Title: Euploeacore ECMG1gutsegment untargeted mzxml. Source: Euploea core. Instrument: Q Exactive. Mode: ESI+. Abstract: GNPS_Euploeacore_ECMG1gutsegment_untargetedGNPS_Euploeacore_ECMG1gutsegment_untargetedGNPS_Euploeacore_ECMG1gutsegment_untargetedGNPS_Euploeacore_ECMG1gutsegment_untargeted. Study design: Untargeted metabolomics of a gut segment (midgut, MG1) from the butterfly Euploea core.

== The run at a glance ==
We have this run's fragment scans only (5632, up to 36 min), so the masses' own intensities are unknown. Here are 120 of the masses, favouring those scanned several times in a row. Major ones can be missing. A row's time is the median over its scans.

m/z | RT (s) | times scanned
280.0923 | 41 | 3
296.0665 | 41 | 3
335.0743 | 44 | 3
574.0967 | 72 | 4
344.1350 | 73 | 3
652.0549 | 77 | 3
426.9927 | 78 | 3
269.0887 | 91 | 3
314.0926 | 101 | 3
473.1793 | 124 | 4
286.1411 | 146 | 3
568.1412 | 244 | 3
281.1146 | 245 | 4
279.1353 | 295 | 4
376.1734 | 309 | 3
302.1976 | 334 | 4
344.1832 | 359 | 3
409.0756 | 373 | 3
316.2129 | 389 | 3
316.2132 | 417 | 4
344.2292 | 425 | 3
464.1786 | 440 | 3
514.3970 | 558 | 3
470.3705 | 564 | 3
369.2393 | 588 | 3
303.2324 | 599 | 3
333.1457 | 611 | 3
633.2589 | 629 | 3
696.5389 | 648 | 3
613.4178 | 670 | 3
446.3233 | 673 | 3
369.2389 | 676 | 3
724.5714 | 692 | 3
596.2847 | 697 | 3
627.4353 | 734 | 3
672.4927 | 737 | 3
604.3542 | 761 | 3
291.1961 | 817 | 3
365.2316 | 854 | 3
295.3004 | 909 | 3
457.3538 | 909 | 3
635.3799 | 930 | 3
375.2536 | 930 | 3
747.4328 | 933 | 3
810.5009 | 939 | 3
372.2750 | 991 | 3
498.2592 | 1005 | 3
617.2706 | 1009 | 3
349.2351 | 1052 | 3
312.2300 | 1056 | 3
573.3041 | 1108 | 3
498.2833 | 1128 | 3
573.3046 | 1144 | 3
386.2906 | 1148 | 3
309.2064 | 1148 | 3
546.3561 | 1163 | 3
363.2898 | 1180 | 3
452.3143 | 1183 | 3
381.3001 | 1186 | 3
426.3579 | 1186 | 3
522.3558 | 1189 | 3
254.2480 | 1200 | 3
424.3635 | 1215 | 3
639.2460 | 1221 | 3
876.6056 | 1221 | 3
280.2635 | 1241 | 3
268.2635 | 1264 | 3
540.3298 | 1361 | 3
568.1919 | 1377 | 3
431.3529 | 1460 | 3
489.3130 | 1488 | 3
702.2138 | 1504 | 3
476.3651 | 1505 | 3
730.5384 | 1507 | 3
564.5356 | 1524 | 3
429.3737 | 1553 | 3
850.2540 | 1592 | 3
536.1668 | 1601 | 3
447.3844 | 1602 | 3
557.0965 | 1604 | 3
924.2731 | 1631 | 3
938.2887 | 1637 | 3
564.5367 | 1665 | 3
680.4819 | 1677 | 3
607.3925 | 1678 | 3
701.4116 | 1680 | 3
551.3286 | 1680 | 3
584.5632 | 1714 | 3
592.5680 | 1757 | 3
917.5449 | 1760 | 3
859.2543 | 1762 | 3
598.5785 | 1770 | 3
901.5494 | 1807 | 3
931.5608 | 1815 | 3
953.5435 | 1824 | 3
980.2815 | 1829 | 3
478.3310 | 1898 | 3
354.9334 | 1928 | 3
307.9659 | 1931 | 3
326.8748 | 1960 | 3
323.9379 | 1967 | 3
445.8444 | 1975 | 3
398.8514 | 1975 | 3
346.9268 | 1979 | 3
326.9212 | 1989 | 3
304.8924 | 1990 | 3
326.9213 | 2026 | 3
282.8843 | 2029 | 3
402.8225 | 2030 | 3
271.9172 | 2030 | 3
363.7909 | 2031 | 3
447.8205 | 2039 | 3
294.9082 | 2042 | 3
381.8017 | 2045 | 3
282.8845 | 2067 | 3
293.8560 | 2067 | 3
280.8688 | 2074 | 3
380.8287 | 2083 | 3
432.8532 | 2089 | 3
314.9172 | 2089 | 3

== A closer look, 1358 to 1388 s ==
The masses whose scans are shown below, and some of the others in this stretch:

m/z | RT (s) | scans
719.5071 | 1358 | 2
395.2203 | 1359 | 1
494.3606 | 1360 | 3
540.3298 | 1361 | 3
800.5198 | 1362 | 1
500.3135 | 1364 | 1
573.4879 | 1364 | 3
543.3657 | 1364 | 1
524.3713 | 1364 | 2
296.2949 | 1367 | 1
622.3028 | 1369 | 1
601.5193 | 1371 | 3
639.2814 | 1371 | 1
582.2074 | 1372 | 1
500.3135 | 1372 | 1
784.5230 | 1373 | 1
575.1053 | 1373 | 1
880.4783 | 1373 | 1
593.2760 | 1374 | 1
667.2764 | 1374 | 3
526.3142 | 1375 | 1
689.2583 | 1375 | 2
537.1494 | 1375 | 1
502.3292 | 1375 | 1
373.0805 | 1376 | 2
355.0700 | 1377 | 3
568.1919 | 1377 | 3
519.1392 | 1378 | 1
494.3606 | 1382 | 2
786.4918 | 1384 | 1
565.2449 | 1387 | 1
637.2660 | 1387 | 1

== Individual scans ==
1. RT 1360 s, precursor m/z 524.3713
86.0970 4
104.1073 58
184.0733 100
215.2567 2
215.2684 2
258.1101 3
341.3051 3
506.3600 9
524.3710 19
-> Level 3: LPC 18:0 | C26H54NO7P | [M+H]+.
Peak formulas, by exact mass:
  86.0970 C5H12N+
  104.1073 C5H14NO+
  184.0733 C5H15NO4P+
  506.3600 C26H53NO6P+ (H2O lost)
  524.3710 C26H55NO7P+ (precursor)

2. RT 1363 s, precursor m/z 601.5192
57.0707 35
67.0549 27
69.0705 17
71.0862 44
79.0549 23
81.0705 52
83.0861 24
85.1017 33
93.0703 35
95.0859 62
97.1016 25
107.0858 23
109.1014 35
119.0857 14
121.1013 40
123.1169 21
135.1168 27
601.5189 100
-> The ion is C39H69O4+. (p = 1.00). Class: Glycerolipids.
Peak formulas, by exact mass:
  57.0707 C4H9+
  67.0549 C5H7+
  69.0705 C5H9+
  71.0862 C5H11+
  79.0549 C6H7+
  81.0705 C6H9+
  83.0861 C6H11+
  85.1017 C6H13+
  93.0703 C7H9+
  95.0859 C7H11+
  97.1016 C7H13+
  107.0858 C8H11+
  109.1014 C8H13+
  119.0857 C9H11+
  121.1013 C9H13+
  123.1169 C9H15+
  135.1168 C10H15+
  601.5189 C39H69O4+ (precursor)

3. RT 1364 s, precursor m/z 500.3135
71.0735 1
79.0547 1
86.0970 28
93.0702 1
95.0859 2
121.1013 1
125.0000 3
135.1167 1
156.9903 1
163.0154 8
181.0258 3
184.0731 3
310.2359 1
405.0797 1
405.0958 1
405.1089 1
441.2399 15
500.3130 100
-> A weak lead: LPC 18:3, C26H48NO7P, [M+H-H2O]+. (p = 0.65).
Peak formulas, by exact mass:
  86.0970 C5H12N+
  95.0859 C7H11+
  121.1013 C9H13+
  125.0000 C2H6O4P+
  163.0154 C5H8O4P+
  181.0258 C5H10O5P+
  184.0731 C5H15NO4P+
  441.2399 C23H38O6P+ (C3H9N lost)
  500.3130 C26H47NO6P+ (precursor)

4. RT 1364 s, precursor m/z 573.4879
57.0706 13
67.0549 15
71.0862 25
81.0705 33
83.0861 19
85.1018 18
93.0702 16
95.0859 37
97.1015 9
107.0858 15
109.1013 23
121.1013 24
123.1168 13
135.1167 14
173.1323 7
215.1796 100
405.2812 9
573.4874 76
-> Tentative composition C37H65O4+. (p = 0.81).
Peak formulas, by exact mass:
  57.0706 C4H9+
  67.0549 C5H7+
  71.0862 C5H11+
  81.0705 C6H9+
  83.0861 C6H11+
  85.1018 C6H13+
  93.0702 C7H9+
  95.0859 C7H11+
  97.1015 C7H13+
  107.0858 C8H11+
  109.1013 C8H13+
  121.1013 C9H13+
  123.1168 C9H15+
  135.1167 C10H15+
  173.1323 C13H17+
  215.1796 C16H23+
  573.4874 C37H65O4+ (precursor)

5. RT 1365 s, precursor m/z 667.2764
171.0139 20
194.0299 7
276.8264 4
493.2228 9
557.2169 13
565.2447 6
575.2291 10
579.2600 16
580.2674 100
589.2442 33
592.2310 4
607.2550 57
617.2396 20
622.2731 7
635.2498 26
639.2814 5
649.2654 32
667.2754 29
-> Likely formula C37H38N4O8 ([M+H]+, ion C37H39N4O8+). (p = 0.89). Class: Tetrapyrroles and derivatives.
Peak formulas, by exact mass:
  194.0299 C5H8NO7+
  565.2447 C33H33N4O5+ (C4H6O3 lost)
  575.2291 C34H31N4O5+ (C3H8O3 lost)
  579.2600 C34H35N4O5+ (C3H4O3 lost)
  589.2442 C35H33N4O5+ (C2H6O3 lost)
  592.2310 C36H34NO7+ (CH5N3O lost)
  607.2550 C35H35N4O6+ (C2H4O2 lost)
  617.2396 C36H33N4O6+
  635.2498 C36H35N4O7+ (CH4O lost)
  639.2814 C36H39N4O7+ (CO lost)
  649.2654 C37H37N4O7+ (H2O lost)
  667.2754 C37H39N4O8+ (precursor)

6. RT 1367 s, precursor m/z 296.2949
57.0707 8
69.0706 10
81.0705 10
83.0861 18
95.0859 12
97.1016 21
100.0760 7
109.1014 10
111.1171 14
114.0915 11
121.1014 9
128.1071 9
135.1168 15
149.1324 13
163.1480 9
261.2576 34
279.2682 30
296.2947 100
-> A weak lead: FA 19:1 amide, C19H37NO, [M+H]+. (p = 0.60).
Peak formulas, by exact mass:
  57.0707 C4H9+
  69.0706 C5H9+
  81.0705 C6H9+
  83.0861 C6H11+
  95.0859 C7H11+
  97.1016 C7H13+ (C12H25NO lost)
  100.0760 C5H10NO+ (C14H28 lost)
  109.1014 C8H13+ (C11H25NO lost)
  111.1171 C8H15+ (C11H23NO lost)
  114.0915 C6H12NO+ (C13H26 lost)
  121.1014 C9H13+
  128.1071 C7H14NO+ (C12H24 lost)
  135.1168 C10H15+
  149.1324 C11H17+
  261.2576 C19H33+ (H2O + NH3 lost)
  279.2682 C19H35O+ (NH3 lost)
  296.2947 C19H38NO+ (precursor)

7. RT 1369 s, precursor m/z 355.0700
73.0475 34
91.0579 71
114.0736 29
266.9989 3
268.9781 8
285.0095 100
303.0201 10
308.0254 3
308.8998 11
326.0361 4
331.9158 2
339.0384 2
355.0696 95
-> Likely siloxane background ion. (p = 0.95)

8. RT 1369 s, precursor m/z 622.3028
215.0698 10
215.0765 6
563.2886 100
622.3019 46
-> Ranked ion formulas (unconfirmed): C35H44NO9+ 0.40.

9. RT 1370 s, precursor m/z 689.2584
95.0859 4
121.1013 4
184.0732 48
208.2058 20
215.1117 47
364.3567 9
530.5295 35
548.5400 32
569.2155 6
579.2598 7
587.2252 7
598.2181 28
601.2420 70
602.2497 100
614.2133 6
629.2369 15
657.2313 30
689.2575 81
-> Comes out with scan 5, and together they fit one molecule, C37H38N4O8, as [M+H]+ there and [M+Na]+ here. Going by this scan only: Precursor loses CH4O to 657.2313, C2H4O2 to 629.2369.

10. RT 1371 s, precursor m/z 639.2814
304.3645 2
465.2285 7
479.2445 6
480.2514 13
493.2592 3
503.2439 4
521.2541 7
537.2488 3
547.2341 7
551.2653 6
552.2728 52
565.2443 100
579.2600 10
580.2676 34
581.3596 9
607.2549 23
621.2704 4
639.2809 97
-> Tentative composition C36H39N4O7+. (p = 0.61).
Peak formulas, by exact mass:
  547.2341 C33H31N4O4+ (C3H8O3 lost)
  551.2653 C33H35N4O4+ (C3H4O3 lost)
  565.2443 C33H33N4O5+ (C3H6O2 lost)
  579.2600 C34H35N4O5+ (C2H4O2 lost)
  607.2549 C35H35N4O6+ (CH4O lost)
  639.2809 C36H39N4O7+ (precursor)

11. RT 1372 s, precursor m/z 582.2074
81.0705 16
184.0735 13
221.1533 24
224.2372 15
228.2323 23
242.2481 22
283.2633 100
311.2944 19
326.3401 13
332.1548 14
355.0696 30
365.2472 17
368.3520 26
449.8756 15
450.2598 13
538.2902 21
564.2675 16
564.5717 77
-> Small ions: 81.0705 C6H9+.

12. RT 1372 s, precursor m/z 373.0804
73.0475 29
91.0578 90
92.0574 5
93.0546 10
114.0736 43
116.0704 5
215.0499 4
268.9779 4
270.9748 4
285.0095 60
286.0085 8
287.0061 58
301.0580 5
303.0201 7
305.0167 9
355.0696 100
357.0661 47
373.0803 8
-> Likely siloxane background ion. (p = 0.95)

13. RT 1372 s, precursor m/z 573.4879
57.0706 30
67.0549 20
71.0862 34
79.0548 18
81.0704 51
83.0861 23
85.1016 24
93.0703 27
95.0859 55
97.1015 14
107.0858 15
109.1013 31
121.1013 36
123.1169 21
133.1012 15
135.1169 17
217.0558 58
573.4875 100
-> Tentative composition C37H65O4+. A better scan would help confirm this. (p = 0.75).
Peak formulas, by exact mass:
  57.0706 C4H9+
  67.0549 C5H7+
  71.0862 C5H11+
  79.0548 C6H7+
  81.0704 C6H9+
  83.0861 C6H11+
  85.1016 C6H13+
  93.0703 C7H9+
  95.0859 C7H11+
  97.1015 C7H13+
  107.0858 C8H11+
  109.1013 C8H13+
  121.1013 C9H13+
  123.1169 C9H15+
  133.1012 C10H13+
  135.1169 C10H15+
  573.4875 C37H65O4+ (precursor)

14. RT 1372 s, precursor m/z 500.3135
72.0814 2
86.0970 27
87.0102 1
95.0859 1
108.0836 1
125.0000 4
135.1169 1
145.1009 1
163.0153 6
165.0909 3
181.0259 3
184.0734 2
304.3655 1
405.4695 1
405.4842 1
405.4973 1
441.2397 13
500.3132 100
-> A weak lead: LPC 18:3, C26H48NO7P, [M+H-H2O]+. (p = 0.63).
Peak formulas, by exact mass:
  72.0814 C4H10N+
  86.0970 C5H12N+
  95.0859 C7H11+
  125.0000 C2H6O4P+
  163.0153 C5H8O4P+
  165.0909 C10H13O2+
  181.0259 C5H10O5P+
  184.0734 C5H15NO4P+
  441.2397 C23H38O6P+ (C3H9N lost)
  500.3132 C26H47NO6P+ (precursor)

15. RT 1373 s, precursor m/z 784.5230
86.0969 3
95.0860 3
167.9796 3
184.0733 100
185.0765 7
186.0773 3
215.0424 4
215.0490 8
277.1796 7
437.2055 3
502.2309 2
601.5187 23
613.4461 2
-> Tentative composition C44H76NNaO7P+. Another ion of the same compound would help confirm this. (p = 0.55).
Peak formulas, by exact mass:
  277.1796 C17H25O3+

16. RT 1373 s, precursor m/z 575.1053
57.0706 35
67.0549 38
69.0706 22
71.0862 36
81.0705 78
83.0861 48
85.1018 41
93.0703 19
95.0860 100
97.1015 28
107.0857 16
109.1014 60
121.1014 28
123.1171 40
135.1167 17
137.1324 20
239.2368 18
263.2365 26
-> Ranked ion formulas (unconfirmed): C26H23O15+ 0.59. The first would be C26H22O15 as [M+H]+. Assuming C26H23O15+: peaks explained: 135.1167 C10H15+, 121.1014 C9H13+, 109.1014 C8H13+, 107.0857 C8H11+, 97.1015 C7H13+, 95.0860 C7H11+, 93.0703 C7H9+, 85.1018 C6H13+, 83.0861 C6H11+, 81.0705 C6H9+, 71.0862 C5H11+, 69.0706 C5H9+, 67.0549 C5H7+, 57.0706 C4H9+.

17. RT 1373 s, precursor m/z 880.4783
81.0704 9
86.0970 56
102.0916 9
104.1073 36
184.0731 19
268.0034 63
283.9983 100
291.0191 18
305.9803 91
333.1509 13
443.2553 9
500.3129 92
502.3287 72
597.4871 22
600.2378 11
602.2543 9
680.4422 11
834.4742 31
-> Precursor loses CH2O2 to 834.4742. Small ions: 104.1073 C5H14NO+, 102.0916 C5H12NO+, 86.0970 C5H12N+, 81.0704 C6H9+. Possible markers: 104.1073 (choline).

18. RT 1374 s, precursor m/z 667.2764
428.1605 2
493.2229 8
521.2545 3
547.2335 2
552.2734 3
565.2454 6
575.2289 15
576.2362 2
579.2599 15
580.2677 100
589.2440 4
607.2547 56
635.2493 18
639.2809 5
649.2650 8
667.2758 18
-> Likely formula C37H38N4O8 ([M+H]+, ion C37H39N4O8+). (p = 0.95). Class: Tetrapyrroles and derivatives.
Peak formulas, by exact mass:
  565.2454 C33H33N4O5+ (C4H6O3 lost)
  575.2289 C34H31N4O5+ (C3H8O3 lost)
  579.2599 C34H35N4O5+ (C3H4O3 lost)
  589.2440 C35H33N4O5+ (C2H6O3 lost)
  607.2547 C35H35N4O6+ (C2H4O2 lost)
  635.2493 C36H35N4O7+ (CH4O lost)
  639.2809 C36H39N4O7+ (CO lost)
  649.2650 C37H37N4O7+ (H2O lost)
  667.2758 C37H39N4O8+ (precursor)

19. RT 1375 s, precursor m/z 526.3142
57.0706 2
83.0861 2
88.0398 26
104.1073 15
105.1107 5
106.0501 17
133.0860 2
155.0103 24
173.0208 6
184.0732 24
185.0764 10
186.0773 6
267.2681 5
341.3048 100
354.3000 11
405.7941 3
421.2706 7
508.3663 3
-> A weak lead: LPS 18:0, C24H48NO9P, [M+H]+. (p = 0.89).
Peak formulas, by exact mass:
  88.0398 C3H6NO2+
  104.1073 C5H14NO+
  106.0501 C3H8NO3+
  155.0103 C3H8O5P+
  173.0208 C3H10O6P+
  184.0732 C5H15NO4P+
  267.2681 C18H35O+
  341.3048 C21H41O3+ (C3H8NO6P lost)
  354.3000 C21H40NO3+ (C3H9O6P lost)
  421.2706 C21H42O6P+ (C3H7NO3 lost)

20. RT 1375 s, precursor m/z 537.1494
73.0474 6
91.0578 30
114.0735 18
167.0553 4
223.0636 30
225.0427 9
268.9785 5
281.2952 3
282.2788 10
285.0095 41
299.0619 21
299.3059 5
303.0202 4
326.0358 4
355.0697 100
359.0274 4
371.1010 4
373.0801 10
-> Likely siloxane background ion. (p = 0.95)

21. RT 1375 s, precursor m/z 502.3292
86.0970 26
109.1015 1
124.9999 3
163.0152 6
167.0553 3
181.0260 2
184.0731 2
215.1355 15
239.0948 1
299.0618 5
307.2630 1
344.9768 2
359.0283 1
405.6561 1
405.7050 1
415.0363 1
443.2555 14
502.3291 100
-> Tentative composition C26H49NO6P+. (p = 0.82). Class: Glycerophospholipids.
Peak formulas, by exact mass:
  86.0970 C5H12N+
  124.9999 C2H6O4P+
  163.0152 C5H8O4P+
  181.0260 C5H10O5P+
  184.0731 C5H15NO4P+
  443.2555 C23H40O6P+ (C3H9N lost)
  502.3291 C26H49NO6P+ (precursor)

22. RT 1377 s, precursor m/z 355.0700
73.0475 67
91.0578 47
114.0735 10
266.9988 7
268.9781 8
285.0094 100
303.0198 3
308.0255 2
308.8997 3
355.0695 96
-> Likely siloxane background ion. (p = 0.95)

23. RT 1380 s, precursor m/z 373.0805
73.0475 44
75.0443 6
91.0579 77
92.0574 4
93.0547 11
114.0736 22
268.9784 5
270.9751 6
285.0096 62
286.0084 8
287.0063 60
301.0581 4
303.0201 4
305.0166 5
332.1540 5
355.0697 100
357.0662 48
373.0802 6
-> Likely siloxane background ion. (p = 0.95)

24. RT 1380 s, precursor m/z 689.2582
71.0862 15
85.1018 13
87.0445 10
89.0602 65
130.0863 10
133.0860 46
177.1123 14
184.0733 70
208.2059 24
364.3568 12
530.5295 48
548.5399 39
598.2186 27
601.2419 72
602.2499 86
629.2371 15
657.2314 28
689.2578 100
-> This mass peaks at the same time as that of scan 5, and the two masses fit one molecule, C37H38N4O8, as [M+H]+ there and [M+Na]+ here. Going by this scan only: Precursor loses CH4O to 657.2314, C2H4O2 to 629.2371. Small ions: 89.0602 C4H9O2+, 87.0445 C4H7O2+, 85.1018 C6H13+, 71.0862 C5H11+. Possible markers: 89.0602 (polyethylene glycol unit).

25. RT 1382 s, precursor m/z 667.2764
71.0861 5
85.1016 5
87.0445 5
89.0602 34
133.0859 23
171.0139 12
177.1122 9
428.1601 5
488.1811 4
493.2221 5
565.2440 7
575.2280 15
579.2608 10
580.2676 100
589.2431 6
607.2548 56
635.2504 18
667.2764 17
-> Precursor loses CH4O to 635.2504, C2H4O2 to 607.2548. Ranked ion formulas (unconfirmed): C36H43O12+ 0.84. The first would be C36H42O12 as [M+H]+. Assuming C36H43O12+: assigned product ions: 635.2504 C35H39O11+, 607.2548 C34H39O10+, 589.2431 C34H37O9+, 579.2608 C33H39O9+, 575.2280 C33H35O9+, 565.2440 C32H37O9+, 493.2221 C29H33O7+, 177.1122 C8H17O4+, 133.0859 C6H13O3+, 89.0602 C4H9O2+, 87.0445 C4H7O2+, 85.1016 C6H13+, 71.0861 C5H11+.

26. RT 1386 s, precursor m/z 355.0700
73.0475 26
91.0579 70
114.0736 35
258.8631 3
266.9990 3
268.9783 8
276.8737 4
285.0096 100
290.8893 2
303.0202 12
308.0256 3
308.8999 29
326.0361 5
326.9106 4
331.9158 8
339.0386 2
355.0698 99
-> Likely siloxane background ion. A better scan would help confirm this. (p = 0.93)

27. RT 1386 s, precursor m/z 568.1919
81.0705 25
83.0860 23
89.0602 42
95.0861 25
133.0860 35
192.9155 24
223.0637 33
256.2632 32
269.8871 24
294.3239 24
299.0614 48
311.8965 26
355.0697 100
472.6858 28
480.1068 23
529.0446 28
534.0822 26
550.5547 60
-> Small ions: 133.0860 C6H13O3+, 95.0861 C7H11+, 89.0602 C4H9O2+, 83.0860 C6H11+, 81.0705 C6H9+. Possible markers: 133.0860 (polyethylene glycol unit), 89.0602 (polyethylene glycol unit).

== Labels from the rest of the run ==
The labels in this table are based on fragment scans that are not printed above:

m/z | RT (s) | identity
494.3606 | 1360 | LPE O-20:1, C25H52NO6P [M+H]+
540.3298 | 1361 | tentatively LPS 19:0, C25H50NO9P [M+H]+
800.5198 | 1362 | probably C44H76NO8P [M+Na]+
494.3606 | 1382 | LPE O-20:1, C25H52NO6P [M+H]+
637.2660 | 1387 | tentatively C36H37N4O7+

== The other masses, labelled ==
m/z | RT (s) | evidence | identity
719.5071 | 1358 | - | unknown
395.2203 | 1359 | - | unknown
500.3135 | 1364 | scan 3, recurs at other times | tentatively LPC 18:3, C26H48NO7P [M+H-H2O]+ (perhaps background, or a peak's tail)
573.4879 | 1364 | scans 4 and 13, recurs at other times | tentatively C37H65O4+ (perhaps background, or a peak's tail)
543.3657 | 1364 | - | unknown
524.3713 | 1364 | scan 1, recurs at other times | LPC 18:0, C26H54NO7P [M+H]+ (perhaps background, or a peak's tail)
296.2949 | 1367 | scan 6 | tentatively FA 19:1 amide, C19H37NO [M+H]+, usually a lab contaminant
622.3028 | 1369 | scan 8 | unknown
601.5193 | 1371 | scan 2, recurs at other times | C39H69O4+ (perhaps background, or a peak's tail)
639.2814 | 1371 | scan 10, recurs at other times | tentatively C36H39N4O7+ (perhaps background, or a peak's tail)
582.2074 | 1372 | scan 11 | unknown
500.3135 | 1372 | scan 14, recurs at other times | tentatively LPC 18:3, C26H48NO7P [M+H-H2O]+ (perhaps background, or a peak's tail)
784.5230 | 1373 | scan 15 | tentatively C44H76NNaO7P+
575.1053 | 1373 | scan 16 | unknown
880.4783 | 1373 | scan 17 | unknown
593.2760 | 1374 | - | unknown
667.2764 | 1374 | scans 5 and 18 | probably C37H38N4O8 [M+H]+
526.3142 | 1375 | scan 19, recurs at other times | tentatively LPS 18:0, C24H48NO9P [M+H]+ (perhaps background, or a peak's tail)
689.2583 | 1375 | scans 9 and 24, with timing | probably [M+Na]+ of the molecule that gives 667.2764 (C37H38N4O8)
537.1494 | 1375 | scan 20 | probably a siloxane background ion
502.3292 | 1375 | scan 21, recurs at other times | tentatively C26H49NO6P+ (perhaps background, or a peak's tail)
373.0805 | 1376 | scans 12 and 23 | probably a siloxane background ion
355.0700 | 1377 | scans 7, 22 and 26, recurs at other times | probably a siloxane background ion (perhaps background, or a peak's tail)
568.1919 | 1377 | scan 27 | unknown
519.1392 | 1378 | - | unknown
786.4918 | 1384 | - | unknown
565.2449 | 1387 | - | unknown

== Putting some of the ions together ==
- At 1374 s, 2 masses probably come from one molecule, C37H38N4O8: 667.2764 [M+H]+ and 689.2583 [M+Na]+.